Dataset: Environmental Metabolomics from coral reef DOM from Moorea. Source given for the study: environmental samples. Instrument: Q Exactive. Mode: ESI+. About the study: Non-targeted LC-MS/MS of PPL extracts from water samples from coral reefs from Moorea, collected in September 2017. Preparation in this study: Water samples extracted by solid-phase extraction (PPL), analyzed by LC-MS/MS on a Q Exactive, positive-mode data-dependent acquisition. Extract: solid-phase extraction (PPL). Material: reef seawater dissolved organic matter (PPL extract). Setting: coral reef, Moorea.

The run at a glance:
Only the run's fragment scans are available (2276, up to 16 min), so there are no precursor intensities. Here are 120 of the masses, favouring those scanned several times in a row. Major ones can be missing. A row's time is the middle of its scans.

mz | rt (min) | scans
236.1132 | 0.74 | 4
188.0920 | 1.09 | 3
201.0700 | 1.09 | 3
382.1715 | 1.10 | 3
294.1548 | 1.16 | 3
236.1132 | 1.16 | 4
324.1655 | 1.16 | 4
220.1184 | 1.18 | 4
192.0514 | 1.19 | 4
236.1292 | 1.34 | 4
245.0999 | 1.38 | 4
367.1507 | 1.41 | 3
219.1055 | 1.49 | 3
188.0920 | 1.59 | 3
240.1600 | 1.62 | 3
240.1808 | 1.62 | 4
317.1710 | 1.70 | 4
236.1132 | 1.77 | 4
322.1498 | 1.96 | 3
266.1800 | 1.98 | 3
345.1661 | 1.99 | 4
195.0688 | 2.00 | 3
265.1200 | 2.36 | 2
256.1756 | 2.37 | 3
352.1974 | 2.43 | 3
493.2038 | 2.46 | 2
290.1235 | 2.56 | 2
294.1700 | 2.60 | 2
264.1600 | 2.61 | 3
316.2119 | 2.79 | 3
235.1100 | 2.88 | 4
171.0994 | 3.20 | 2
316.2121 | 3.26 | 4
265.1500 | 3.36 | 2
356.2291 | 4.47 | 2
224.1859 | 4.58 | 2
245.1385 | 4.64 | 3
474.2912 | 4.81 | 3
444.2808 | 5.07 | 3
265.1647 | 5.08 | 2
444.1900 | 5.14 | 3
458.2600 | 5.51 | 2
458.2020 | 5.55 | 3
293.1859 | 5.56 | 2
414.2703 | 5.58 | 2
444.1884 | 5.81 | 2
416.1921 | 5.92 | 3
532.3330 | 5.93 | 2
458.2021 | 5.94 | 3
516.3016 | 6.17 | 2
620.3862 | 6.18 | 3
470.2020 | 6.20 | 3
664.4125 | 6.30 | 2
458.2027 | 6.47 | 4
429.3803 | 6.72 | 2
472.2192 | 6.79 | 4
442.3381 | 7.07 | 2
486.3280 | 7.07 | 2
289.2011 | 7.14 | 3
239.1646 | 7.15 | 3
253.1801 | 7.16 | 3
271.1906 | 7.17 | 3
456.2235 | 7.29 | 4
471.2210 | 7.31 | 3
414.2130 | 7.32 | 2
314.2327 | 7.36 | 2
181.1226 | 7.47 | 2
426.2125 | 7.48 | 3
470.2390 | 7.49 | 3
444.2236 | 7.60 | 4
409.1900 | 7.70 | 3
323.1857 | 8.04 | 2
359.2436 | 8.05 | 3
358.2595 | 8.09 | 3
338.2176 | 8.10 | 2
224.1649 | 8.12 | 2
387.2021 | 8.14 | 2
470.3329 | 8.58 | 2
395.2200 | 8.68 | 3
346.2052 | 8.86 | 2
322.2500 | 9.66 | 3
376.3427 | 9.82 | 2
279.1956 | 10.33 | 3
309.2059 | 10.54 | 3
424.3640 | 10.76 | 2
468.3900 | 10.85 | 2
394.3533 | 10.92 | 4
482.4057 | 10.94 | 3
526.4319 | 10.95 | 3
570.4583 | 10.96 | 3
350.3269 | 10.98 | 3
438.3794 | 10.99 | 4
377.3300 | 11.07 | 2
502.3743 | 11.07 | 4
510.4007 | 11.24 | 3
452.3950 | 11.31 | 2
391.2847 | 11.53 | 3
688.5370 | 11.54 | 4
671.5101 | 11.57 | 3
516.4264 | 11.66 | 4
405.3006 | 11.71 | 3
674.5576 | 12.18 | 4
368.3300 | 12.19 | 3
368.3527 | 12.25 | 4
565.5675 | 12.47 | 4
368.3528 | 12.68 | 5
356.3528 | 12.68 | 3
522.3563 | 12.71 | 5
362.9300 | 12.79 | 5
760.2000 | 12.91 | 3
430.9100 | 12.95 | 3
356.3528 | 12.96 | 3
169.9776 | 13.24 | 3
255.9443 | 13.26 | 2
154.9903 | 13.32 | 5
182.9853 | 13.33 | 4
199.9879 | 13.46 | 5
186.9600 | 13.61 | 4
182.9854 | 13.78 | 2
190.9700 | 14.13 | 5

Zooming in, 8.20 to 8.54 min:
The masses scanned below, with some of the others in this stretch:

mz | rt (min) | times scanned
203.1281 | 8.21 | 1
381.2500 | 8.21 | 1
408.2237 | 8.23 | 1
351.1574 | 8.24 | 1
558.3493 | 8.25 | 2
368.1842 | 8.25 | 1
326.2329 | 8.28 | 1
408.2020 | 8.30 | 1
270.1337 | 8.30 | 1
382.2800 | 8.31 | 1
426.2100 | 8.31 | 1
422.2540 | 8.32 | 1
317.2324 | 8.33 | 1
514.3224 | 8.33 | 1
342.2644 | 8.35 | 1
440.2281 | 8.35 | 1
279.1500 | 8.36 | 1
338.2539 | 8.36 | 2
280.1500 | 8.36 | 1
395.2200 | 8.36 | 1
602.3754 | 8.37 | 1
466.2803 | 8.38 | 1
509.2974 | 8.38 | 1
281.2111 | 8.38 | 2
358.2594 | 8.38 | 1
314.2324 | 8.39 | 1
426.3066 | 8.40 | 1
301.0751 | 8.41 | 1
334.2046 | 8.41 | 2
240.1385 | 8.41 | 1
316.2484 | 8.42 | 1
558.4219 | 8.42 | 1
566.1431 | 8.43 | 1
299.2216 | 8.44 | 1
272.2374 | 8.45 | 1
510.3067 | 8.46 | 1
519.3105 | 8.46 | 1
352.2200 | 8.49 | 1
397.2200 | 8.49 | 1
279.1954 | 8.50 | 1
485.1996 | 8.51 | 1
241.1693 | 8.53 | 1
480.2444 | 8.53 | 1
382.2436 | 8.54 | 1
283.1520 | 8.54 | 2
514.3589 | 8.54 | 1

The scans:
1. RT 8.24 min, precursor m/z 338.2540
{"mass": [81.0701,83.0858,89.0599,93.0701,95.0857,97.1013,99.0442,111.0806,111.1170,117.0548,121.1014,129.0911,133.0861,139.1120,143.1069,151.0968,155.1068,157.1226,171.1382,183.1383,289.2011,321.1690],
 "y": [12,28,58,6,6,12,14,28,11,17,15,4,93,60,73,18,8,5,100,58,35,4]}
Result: Ion C16H36NO6+, likely [M+NH4]+ of C16H32O6; structure open. Class: Fatty Acyls.
Peak formulas, by exact mass:
  289.2011 C15H29O5+
  183.1383 C11H19O2+
  171.1382 C10H19O2+
  157.1226 C9H17O2+
  155.1068 C9H15O2+
  151.0968 C6H15O4+
  143.1069 C8H15O2+
  139.1120 C9H15O+
  133.0861 C6H13O3+
  129.0911 C7H13O2+
  121.1014 C9H13+
  117.0548 C5H9O3+
  111.1170 C8H15+
  111.0806 C7H11O+
  99.0442 C5H7O2+
  97.1013 C7H13+
  95.0857 C7H11+
  93.0701 C7H9+
  89.0599 C4H9O2+
  83.0858 C6H11+
  81.0701 C6H9+

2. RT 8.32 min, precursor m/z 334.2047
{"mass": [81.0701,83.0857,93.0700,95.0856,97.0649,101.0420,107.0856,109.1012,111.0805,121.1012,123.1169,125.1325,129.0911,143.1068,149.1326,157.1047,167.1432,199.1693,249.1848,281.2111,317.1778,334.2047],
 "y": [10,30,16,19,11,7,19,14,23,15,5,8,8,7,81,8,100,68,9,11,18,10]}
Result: Best ion formula, uncertain: C16H32NO4S+.
Peak formulas, by exact mass:
  334.2047 precursor
  317.1778 C16H29O4S+ (loss of NH3)
  249.1848 C16H25O2+
  199.1693 C12H23O2+
  167.1432 C11H19O+
  157.1047 C9H17S+
  149.1326 C11H17+
  143.1068 C8H15O2+
  129.0911 C7H13O2+
  125.1325 C9H17+
  123.1169 C9H15+
  121.1012 C9H13+
  111.0805 C7H11O+
  109.1012 C8H13+
  107.0856 C8H11+
  101.0420 C5H9S+
  97.0649 C6H9O+
  95.0856 C7H11+
  93.0700 C7H9+
  83.0857 C6H11+
  81.0701 C6H9+

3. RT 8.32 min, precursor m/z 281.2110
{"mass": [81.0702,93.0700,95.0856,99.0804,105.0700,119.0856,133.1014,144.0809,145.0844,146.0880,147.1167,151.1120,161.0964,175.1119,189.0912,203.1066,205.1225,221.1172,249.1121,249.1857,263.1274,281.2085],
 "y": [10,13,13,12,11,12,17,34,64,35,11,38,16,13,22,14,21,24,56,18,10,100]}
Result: Precursor loses CH4O to 249.1857. By mass alone: 151.1120 C10H15O+, 147.1167 C11H15+, 133.1014 C10H13+, 119.0856 C9H11+, 105.0700 C8H9+, 99.0804 C6H11O+, 95.0856 C7H11+, 93.0700 C7H9+, 81.0702 C6H9+.

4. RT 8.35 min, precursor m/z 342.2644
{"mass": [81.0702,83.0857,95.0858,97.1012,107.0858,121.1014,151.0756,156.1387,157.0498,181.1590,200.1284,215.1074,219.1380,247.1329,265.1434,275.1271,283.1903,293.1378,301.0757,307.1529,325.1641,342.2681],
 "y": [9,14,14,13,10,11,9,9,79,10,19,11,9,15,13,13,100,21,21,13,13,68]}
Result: Precursor loses C3H9N to 283.1903. By mass alone: 157.0498 C7H9O4+, 156.1387 C9H18NO+, 121.1014 C9H13+, 107.0858 C8H11+, 97.1012 C7H13+, 95.0858 C7H11+, 83.0857 C6H11+, 81.0702 C6H9+.

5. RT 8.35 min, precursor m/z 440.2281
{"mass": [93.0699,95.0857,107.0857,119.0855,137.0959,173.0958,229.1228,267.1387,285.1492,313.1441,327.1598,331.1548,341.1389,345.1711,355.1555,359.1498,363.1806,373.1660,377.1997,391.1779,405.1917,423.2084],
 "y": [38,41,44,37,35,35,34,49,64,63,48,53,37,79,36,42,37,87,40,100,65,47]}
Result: Ion C22H34NO8+, likely [M+NH4]+ of C22H30O8; structure open.
Peak formulas, by exact mass:
  405.1917 C22H29O7+ (loss of H2O + NH3)
  373.1660 C21H25O6+
  363.1806 C20H27O6+ (loss of C2H7NO2)
  359.1498 C20H23O6+
  355.1555 C21H23O5+
  345.1711 C20H25O5+
  341.1389 C20H21O5+
  331.1548 C19H23O5+
  327.1598 C20H23O4+
  313.1441 C19H21O4+
  229.1228 C15H17O2+
  173.0958 C12H13O+
  137.0959 C9H13O+
  119.0855 C9H11+
  107.0857 C8H11+
  95.0857 C7H11+
  93.0699 C7H9+

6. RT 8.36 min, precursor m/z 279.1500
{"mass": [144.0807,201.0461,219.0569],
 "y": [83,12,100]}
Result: Ion formula C18H19N2O+; adduct and structure open.

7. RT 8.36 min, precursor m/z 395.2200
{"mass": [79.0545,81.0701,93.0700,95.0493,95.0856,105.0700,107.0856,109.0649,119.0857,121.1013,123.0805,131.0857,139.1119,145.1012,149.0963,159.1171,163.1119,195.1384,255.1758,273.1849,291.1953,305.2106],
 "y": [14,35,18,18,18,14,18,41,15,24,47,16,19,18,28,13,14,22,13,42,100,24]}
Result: By mass alone: 163.1119 C11H15O+, 159.1171 C12H15+, 149.0963 C10H13O+, 145.1012 C11H13+, 139.1119 C9H15O+, 131.0857 C10H11+, 123.0805 C8H11O+, 121.1013 C9H13+, 119.0857 C9H11+, 109.0649 C7H9O+, 107.0856 C8H11+, 105.0700 C8H9+, 95.0856 C7H11+, 95.0493 C6H7O+, 93.0700 C7H9+, 81.0701 C6H9+, 79.0545 C6H7+. Candidate ion formulas, none certain: C23H32NaO4+, score 0.10.

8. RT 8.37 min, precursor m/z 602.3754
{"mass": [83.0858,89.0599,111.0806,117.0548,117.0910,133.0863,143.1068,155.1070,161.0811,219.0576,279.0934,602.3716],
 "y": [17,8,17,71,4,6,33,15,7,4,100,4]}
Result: Ion C27H56NO13+, likely [M+NH4]+ of C27H52O13; structure open. Class: Carboxylic acids and derivatives. A better scan would help confirm this.
Peak formulas, by exact mass:
  602.3716 precursor
  161.0811 C7H13O4+
  155.1070 C9H15O2+
  143.1068 C8H15O2+
  133.0863 C6H13O3+
  117.0910 C6H13O2+
  117.0548 C5H9O3+
  111.0806 C7H11O+
  89.0599 C4H9O2+
  83.0858 C6H11+

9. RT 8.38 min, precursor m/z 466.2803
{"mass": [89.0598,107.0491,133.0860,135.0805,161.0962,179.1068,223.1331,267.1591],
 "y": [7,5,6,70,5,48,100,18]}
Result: Ion formula C25H40NO7+; adduct and structure open. Class: Benzene and substituted derivatives.
Peak formulas, by exact mass:
  267.1591 C15H23O4+
  223.1331 C13H19O3+
  179.1068 C11H15O2+
  161.0962 C11H13O+
  135.0805 C9H11O+
  107.0491 C7H7O+

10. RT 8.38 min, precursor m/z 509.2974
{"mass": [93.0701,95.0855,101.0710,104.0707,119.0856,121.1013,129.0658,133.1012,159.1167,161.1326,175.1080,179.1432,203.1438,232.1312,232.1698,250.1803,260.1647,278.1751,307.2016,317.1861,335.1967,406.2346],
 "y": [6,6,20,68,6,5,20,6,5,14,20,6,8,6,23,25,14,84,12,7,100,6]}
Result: Candidate ion formulas, none certain: C25H41N4O7+, score 0.68. The first would be C25H40N4O7 as [M+H]+. Under C25H41N4O7+: assigned ions: 406.2346 C21H32N3O5+, 335.1967 C18H27N2O4+, 317.1861 C18H25N2O3+, 307.2016 C17H27N2O3+, 278.1751 C16H24NO3+, 260.1647 C16H22NO2+, 250.1803 C15H24NO2+, 232.1698 C15H22NO+, 203.1438 C14H19O+, 179.1432 C12H19O+, 175.1080 C7H15N2O3+, 161.1326 C12H17+, 159.1167 C12H15+, 133.1012 C10H13+, 129.0658 C5H9N2O2+, 121.1013 C9H13+, 119.0856 C9H11+, 104.0707 C4H10NO2+, 101.0710 C4H9N2O+, 95.0855 C7H11+, 93.0701 C7H9+.

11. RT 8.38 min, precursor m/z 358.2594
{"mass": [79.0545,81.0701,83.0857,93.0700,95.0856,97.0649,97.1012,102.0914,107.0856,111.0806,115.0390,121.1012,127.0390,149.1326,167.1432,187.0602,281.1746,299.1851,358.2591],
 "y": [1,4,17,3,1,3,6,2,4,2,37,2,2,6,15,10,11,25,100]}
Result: Ion formula C19H36NO5+; adduct and structure open.
Peak formulas, by exact mass:
  358.2591 precursor
  299.1851 C16H27O5+ (loss of C3H9N)
  281.1746 C16H25O4+
  187.0602 C8H11O5+
  167.1432 C11H19O+
  149.1326 C11H17+
  127.0390 C6H7O3+
  121.1012 C9H13+
  115.0390 C5H7O3+
  111.0806 C7H11O+
  107.0856 C8H11+
  102.0914 C5H12NO+
  97.1012 C7H13+
  97.0649 C6H9O+
  93.0700 C7H9+
  83.0857 C6H11+
  81.0701 C6H9+

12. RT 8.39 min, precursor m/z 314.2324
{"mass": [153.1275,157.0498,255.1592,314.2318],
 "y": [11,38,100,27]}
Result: Best ion formula, uncertain: C17H32NO4+. Class: Fatty Acyls.
Peak formulas, by exact mass:
  314.2318 precursor
  255.1592 C14H23O4+ (loss of C3H9N)
  157.0498 C7H9O4+
  153.1275 C10H17O+

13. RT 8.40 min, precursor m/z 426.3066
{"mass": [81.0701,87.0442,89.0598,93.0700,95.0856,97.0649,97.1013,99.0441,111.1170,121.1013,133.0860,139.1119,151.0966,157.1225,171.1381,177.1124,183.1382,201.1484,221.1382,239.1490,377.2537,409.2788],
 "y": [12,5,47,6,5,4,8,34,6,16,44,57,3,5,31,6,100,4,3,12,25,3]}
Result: Ion C20H44NO8+, likely [M+NH4]+ of C20H40O8; structure open.
Chance of each structure for C20H40O8 [M+NH4]+:
  COC(=O)CCCCCCCCOCCOCCOCCOCCOCCO (in silico) (13%)
  other (87%)
Peak formulas, by exact mass:
  377.2537 C19H37O7+
  239.1490 C10H23O6+
  201.1484 C11H21O3+
  183.1382 C11H19O2+
  177.1124 C8H17O4+
  171.1381 C10H19O2+
  157.1225 C9H17O2+
  139.1119 C9H15O+
  133.0860 C6H13O3+
  121.1013 C9H13+
  111.1170 C8H15+
  99.0441 C5H7O2+
  97.1013 C7H13+
  97.0649 C6H9O+
  95.0856 C7H11+
  93.0700 C7H9+
  89.0598 C4H9O2+
  87.0442 C4H7O2+
  81.0701 C6H9+

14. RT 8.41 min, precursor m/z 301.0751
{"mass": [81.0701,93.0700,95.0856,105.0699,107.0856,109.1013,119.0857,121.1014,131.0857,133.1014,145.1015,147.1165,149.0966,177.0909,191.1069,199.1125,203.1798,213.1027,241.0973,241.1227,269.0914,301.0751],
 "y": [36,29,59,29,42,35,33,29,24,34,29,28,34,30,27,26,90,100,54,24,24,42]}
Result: Best ion formula, uncertain: C18H15NaOP+. Another ion of the same compound would help confirm this.

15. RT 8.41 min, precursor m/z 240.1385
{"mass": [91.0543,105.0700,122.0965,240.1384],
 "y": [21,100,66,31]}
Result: Likely 2-phenyl-N-(2-phenylethyl)acetamide, O=C(Cc1ccccc1)NCCc1ccccc1 (C16H17NO, [M+H]+). Class: Benzene and substituted derivatives.
Chance of each structure for C16H17NO [M+H]+:
  2-phenyl-N-(2-phenylethyl)acetamide, O=C(Cc1ccccc1)NCCc1ccccc1 (72%)
  other (28%)
Peak formulas, by exact mass:
  240.1384 precursor
  122.0965 C8H12N+ (piece *NCCc1ccccc1)
  105.0700 C8H9+ (piece *CCc1ccccc1)
  91.0543 C7H7+ benzyl/tropylium

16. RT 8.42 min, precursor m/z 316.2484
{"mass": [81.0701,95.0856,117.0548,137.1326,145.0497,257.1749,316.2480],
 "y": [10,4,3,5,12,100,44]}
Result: Ion formula C17H34NO4+; adduct and structure open. Class: Fatty Acyls.
Peak formulas, by exact mass:
  316.2480 precursor
  257.1749 C14H25O4+ (loss of C3H9N)
  145.0497 C6H9O4+
  137.1326 C10H17+
  95.0856 C7H11+
  81.0701 C6H9+

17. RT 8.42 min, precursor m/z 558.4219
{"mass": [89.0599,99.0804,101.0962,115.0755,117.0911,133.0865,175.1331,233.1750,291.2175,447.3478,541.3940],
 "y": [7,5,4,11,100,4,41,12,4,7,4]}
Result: [M+NH4]+ of C27H56O10; best candidate, uncertain: PPG (9), CC(O)COC(C)COC(C)COC(C)COC(C)COC(C)COC(C)COC(C)COC(C)CO. Class: Organooxygen compounds.
Chance of each structure for C27H56O10 [M+NH4]+:
  PPG (9), CC(O)COC(C)COC(C)COC(C)COC(C)COC(C)COC(C)COC(C)COC(C)CO (65%)
  other (35%)
Peak formulas, by exact mass:
  291.2175 C15H31O5+
  233.1750 C12H25O4+
  175.1331 C9H19O3+
  117.0911 C6H13O2+
  115.0755 C6H11O2+
  99.0804 C6H11O+
  89.0599 C4H9O2+

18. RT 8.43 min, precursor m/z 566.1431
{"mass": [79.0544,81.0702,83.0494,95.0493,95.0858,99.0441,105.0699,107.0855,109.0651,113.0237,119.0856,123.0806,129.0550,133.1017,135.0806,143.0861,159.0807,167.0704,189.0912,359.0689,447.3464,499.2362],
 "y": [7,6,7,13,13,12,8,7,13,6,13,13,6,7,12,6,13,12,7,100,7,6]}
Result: By mass alone: 143.0861 C11H11+, 135.0806 C9H11O+, 133.1017 C10H13+, 129.0550 C6H9O3+, 123.0806 C8H11O+, 119.0856 C9H11+, 113.0237 C5H5O3+, 109.0651 C7H9O+, 107.0855 C8H11+, 105.0699 C8H9+, 99.0441 C5H7O2+, 95.0858 C7H11+, 95.0493 C6H7O+, 83.0494 C5H7O+, 81.0702 C6H9+, 79.0544 C6H7+. Candidate ion formulas, none certain: C25H29NO12P+, score 0.13; C30H25NNaO9+, score 0.09.

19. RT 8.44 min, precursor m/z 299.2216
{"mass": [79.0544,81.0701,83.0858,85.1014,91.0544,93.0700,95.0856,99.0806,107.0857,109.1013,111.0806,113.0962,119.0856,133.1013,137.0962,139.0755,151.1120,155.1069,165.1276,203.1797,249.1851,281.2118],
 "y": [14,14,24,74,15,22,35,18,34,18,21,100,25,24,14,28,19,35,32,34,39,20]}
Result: Ion C17H31O4+, likely [M+H]+ of C17H30O4; structure open.
Peak formulas, by exact mass:
  281.2118 C17H29O3+ (loss of H2O)
  249.1851 C16H25O2+
  203.1797 C15H23+
  165.1276 C11H17O+
  155.1069 C9H15O2+
  151.1120 C10H15O+
  139.0755 C8H11O2+
  137.0962 C9H13O+
  133.1013 C10H13+
  119.0856 C9H11+
  113.0962 C7H13O+
  111.0806 C7H11O+
  109.1013 C8H13+
  107.0857 C8H11+
  99.0806 C6H11O+
  95.0856 C7H11+
  93.0700 C7H9+
  91.0544 C7H7+
  85.1014 C6H13+
  83.0858 C6H11+
  81.0701 C6H9+
  79.0544 C6H7+

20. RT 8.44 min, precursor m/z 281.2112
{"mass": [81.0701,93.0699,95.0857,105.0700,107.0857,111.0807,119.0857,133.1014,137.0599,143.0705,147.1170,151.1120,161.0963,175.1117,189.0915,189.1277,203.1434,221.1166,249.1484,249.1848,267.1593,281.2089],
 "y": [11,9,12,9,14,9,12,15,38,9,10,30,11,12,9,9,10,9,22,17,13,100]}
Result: Appears at about the same time as scan 19, and the two masses fit one molecule, C17H30O4, as [M+H]+ there and [M+H-H2O]+ here. From this scan alone: Precursor loses CH4O to 249.1848. By mass alone: 151.1120 C10H15O+, 147.1170 C11H15+, 143.0705 C7H11O3+, 137.0599 C8H9O2+, 133.1014 C10H13+, 119.0857 C9H11+, 111.0807 C7H11O+, 107.0857 C8H11+, 105.0700 C8H9+, 95.0857 C7H11+, 93.0699 C7H9+, 81.0701 C6H9+.

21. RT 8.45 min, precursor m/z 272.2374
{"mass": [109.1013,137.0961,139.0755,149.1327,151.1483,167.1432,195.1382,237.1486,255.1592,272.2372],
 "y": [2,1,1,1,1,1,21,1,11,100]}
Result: By mass alone: 151.1483 C11H19+, 149.1327 C11H17+, 109.1013 C8H13+.

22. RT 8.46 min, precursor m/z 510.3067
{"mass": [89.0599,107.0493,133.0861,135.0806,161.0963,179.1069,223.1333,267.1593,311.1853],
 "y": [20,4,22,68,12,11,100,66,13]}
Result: Ion formula C27H44NO8+; adduct and structure open. Class: Benzene and substituted derivatives.
Peak formulas, by exact mass:
  311.1853 C17H27O5+
  267.1593 C15H23O4+
  223.1333 C13H19O3+
  179.1069 C11H15O2+
  161.0963 C11H13O+
  135.0806 C9H11O+

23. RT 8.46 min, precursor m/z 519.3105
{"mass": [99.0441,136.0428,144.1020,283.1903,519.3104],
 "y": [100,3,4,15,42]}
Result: By mass alone: 99.0441 C5H7O2+. Candidate ion formulas, none certain: C25H47N2O7S+, score 0.40.

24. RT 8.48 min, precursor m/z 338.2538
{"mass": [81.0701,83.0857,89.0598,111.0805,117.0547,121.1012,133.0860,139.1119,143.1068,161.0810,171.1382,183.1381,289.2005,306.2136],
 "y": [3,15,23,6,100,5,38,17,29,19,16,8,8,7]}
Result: Ion C16H36NO6+, likely [M+NH4]+ of C16H32O6; structure open.
Peak formulas, by exact mass:
  289.2005 C15H29O5+
  183.1381 C11H19O2+
  171.1382 C10H19O2+
  161.0810 C7H13O4+
  143.1068 C8H15O2+
  139.1119 C9H15O+
  133.0860 C6H13O3+
  121.1012 C9H13+
  117.0547 C5H9O3+
  111.0805 C7H11O+
  89.0598 C4H9O2+
  83.0857 C6H11+

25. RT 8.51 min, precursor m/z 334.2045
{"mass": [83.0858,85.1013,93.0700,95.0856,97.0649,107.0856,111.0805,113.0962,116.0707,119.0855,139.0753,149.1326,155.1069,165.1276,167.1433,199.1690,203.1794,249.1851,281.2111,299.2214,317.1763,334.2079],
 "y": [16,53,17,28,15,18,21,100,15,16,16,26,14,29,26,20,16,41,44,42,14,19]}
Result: By mass alone: 167.1433 C11H19O+, 155.1069 C9H15O2+, 149.1326 C11H17+, 119.0855 C9H11+, 116.0707 C5H10NO2+, 113.0962 C7H13O+, 111.0805 C7H11O+, 107.0856 C8H11+, 97.0649 C6H9O+, 95.0856 C7H11+, 93.0700 C7H9+, 85.1013 C6H13+, 83.0858 C6H11+.

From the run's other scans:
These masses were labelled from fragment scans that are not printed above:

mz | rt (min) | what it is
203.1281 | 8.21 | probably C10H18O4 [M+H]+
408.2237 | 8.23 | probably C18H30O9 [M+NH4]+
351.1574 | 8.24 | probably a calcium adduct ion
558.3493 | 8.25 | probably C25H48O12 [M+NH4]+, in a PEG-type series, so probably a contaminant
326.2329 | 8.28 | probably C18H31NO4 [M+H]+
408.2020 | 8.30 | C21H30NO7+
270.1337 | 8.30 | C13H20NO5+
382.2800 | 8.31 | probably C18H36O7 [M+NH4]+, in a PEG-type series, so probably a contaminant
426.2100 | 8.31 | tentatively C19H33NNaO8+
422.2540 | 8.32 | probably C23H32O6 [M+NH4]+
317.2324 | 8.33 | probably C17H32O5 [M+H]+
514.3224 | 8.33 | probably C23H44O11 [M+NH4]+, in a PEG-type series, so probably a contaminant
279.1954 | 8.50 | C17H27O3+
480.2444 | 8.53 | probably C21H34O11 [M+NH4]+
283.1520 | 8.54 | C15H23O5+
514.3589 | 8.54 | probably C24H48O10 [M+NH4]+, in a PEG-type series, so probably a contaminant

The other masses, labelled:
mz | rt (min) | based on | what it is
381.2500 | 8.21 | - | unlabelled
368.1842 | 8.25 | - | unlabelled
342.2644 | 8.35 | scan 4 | unlabelled
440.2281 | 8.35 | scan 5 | probably C22H30O8 [M+NH4]+
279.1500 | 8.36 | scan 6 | probably C18H19N2O+
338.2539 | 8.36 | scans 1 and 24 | probably C16H32O6 [M+NH4]+, in a PEG-type series, so probably a contaminant
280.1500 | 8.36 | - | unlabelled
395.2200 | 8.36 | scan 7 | unlabelled
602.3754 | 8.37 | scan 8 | probably C27H52O13 [M+NH4]+, in a PEG-type series, so probably a contaminant
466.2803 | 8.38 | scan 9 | C25H40NO7+
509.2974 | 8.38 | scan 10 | unlabelled
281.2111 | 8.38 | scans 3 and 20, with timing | probably [M+H-H2O]+ of the molecule that gives 299.2216 (C17H30O4)
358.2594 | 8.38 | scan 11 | C19H36NO5+
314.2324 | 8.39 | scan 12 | tentatively C17H32NO4+
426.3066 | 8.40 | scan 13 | probably C20H40O8 [M+NH4]+, in a PEG-type series, so probably a contaminant
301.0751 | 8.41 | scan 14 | tentatively C18H15NaOP+
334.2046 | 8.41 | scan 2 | tentatively C16H32NO4S+
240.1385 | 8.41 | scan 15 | likely 2-phenyl-N-(2-phenylethyl)acetamide, C16H17NO [M+H]+
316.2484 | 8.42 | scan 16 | C17H34NO4+
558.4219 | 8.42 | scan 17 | tentatively PPG (9), C27H56O10 [M+NH4]+, usually a lab contaminant
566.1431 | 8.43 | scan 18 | unlabelled
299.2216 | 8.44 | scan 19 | probably C17H30O4 [M+H]+
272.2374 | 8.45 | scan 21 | unlabelled
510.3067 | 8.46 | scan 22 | C27H44NO8+
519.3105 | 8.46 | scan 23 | unlabelled
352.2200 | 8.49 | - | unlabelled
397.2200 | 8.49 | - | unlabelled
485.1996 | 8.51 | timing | probably [M+Na]+ of the molecule that gives 480.2444 (C21H34O11)
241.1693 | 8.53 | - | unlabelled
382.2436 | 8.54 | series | probably a PEG-type polymer or detergent, one of a series with steps of C2H4O

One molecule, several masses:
- At 8.44 min, 2 masses probably come from one molecule, C17H30O4: 299.2216 [M+H]+ and 281.2111 [M+H-H2O]+.
- At 8.53 min, 2 masses probably come from one molecule, C21H34O11: 480.2444 [M+NH4]+ and 485.1996 [M+Na]+.